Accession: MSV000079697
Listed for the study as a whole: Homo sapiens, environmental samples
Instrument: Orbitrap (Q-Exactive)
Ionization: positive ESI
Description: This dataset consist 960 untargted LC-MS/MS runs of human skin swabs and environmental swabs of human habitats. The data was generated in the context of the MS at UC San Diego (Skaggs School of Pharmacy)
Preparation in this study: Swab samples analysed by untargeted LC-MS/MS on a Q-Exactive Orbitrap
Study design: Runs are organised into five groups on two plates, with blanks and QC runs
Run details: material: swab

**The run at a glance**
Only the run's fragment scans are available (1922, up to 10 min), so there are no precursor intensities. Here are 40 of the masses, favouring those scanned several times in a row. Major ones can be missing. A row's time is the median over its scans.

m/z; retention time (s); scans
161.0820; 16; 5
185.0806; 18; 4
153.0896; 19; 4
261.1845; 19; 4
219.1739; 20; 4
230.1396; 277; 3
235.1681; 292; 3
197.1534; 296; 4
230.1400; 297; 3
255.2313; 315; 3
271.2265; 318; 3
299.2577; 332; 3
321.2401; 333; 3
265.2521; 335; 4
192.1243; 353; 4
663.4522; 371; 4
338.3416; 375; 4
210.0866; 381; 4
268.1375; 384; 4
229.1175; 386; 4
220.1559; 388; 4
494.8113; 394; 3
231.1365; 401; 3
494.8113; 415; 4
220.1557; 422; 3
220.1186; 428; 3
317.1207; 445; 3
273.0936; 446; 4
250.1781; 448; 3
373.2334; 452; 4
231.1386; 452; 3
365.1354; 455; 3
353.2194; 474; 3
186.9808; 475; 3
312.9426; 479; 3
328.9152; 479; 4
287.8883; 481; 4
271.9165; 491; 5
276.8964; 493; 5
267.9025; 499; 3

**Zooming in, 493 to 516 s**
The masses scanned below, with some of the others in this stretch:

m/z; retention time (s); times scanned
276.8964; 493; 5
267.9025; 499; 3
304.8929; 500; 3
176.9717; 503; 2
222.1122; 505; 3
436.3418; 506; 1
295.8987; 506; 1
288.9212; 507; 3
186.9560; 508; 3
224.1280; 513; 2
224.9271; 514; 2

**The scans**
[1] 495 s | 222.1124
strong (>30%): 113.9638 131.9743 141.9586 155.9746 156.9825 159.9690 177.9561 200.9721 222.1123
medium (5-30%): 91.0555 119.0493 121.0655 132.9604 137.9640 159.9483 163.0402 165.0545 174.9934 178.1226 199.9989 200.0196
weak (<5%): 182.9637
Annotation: Ion formula probably C12H16NO3+. A better scan would help confirm this. Much of the strong signal is not assigned to this ion.

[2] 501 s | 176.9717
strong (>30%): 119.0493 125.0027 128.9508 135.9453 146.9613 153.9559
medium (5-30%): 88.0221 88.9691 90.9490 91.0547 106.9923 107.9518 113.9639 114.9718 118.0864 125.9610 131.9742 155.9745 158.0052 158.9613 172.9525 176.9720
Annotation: Reads as inorganic or metal-containing ion.

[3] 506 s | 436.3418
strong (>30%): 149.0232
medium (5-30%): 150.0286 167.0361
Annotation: Ion formula probably C26H46NO4+. A better scan would help confirm this.
Ranked candidates for C26H42O4 [M+NH4]+:
Dinonyl phthalate, CCCCCCCCCOC(=O)c1ccccc1C(=O)OCCCCCCCCC (0.14)
2-octadecoxycarbonylbenzoic acid, CCCCCCCCCCCCCCCCCCOC(=O)c1ccccc1C(=O)O (0.07)
Octyl decyl phthalate, CCCCCCCCCCOC(=O)c1ccccc1C(=O)OCCCCCCCC (0.05)
bis(2-ethylheptyl) benzene-1,2-dicarboxylate, CCCCCC(CC)COC(=O)c1ccccc1C(=O)OCC(CC)CCCCC (0.04)
2-(11-methylheptadecoxycarbonyl)benzoic acid, CCCCCCC(C)CCCCCCCCCCOC(=O)c1ccccc1C(=O)O (0.03)
not listed (0.67)
Peak assignments:
149.0232: C8H5O3+

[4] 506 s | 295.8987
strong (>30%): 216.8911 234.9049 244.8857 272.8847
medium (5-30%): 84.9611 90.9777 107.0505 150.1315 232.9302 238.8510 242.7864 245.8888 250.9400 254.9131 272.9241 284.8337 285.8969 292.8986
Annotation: Reads as inorganic or metal-containing ion.

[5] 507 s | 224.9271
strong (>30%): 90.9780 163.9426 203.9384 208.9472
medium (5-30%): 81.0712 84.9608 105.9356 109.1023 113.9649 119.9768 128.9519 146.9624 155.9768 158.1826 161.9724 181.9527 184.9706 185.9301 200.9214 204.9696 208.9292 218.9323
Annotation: Reads as inorganic or metal-containing ion.

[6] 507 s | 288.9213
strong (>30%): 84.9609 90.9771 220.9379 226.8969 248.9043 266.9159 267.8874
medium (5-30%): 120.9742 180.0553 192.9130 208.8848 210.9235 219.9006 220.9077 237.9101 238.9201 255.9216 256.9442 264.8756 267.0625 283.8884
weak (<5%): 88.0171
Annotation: Reads as inorganic or metal-containing ion.

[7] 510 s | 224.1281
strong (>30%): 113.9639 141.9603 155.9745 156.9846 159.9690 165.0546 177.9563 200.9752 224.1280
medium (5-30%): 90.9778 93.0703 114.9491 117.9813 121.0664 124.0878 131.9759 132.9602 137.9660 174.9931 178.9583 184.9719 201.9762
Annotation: Ion formula probably C12H18NO3+. This spectrum alone may not be enough to confirm it. Much of the strong signal is not assigned to this ion.

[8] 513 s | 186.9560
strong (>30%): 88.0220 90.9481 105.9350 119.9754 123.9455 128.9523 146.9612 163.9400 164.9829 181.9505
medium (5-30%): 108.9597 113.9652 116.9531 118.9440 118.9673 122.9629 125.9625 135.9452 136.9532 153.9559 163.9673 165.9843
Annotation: Reads as inorganic or metal-containing ion.

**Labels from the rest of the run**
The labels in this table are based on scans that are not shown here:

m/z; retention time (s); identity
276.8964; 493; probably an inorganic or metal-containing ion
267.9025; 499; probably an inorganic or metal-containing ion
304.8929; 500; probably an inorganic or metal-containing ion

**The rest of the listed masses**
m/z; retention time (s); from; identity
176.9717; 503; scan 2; probably an inorganic or metal-containing ion
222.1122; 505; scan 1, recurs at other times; tentatively C12H16NO3+ (the spectrum may be mixed) (perhaps background, or a peak's tail)
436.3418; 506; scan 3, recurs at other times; tentatively C26H46NO4+ (perhaps background, or a peak's tail)
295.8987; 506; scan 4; probably an inorganic or metal-containing ion
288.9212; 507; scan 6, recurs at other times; probably an inorganic or metal-containing ion (perhaps background, or a peak's tail)
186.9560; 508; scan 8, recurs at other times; probably an inorganic or metal-containing ion (perhaps background, or a peak's tail)
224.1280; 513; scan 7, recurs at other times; tentatively C12H18NO3+ (the spectrum may be mixed) (perhaps background, or a peak's tail)
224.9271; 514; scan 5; probably an inorganic or metal-containing ion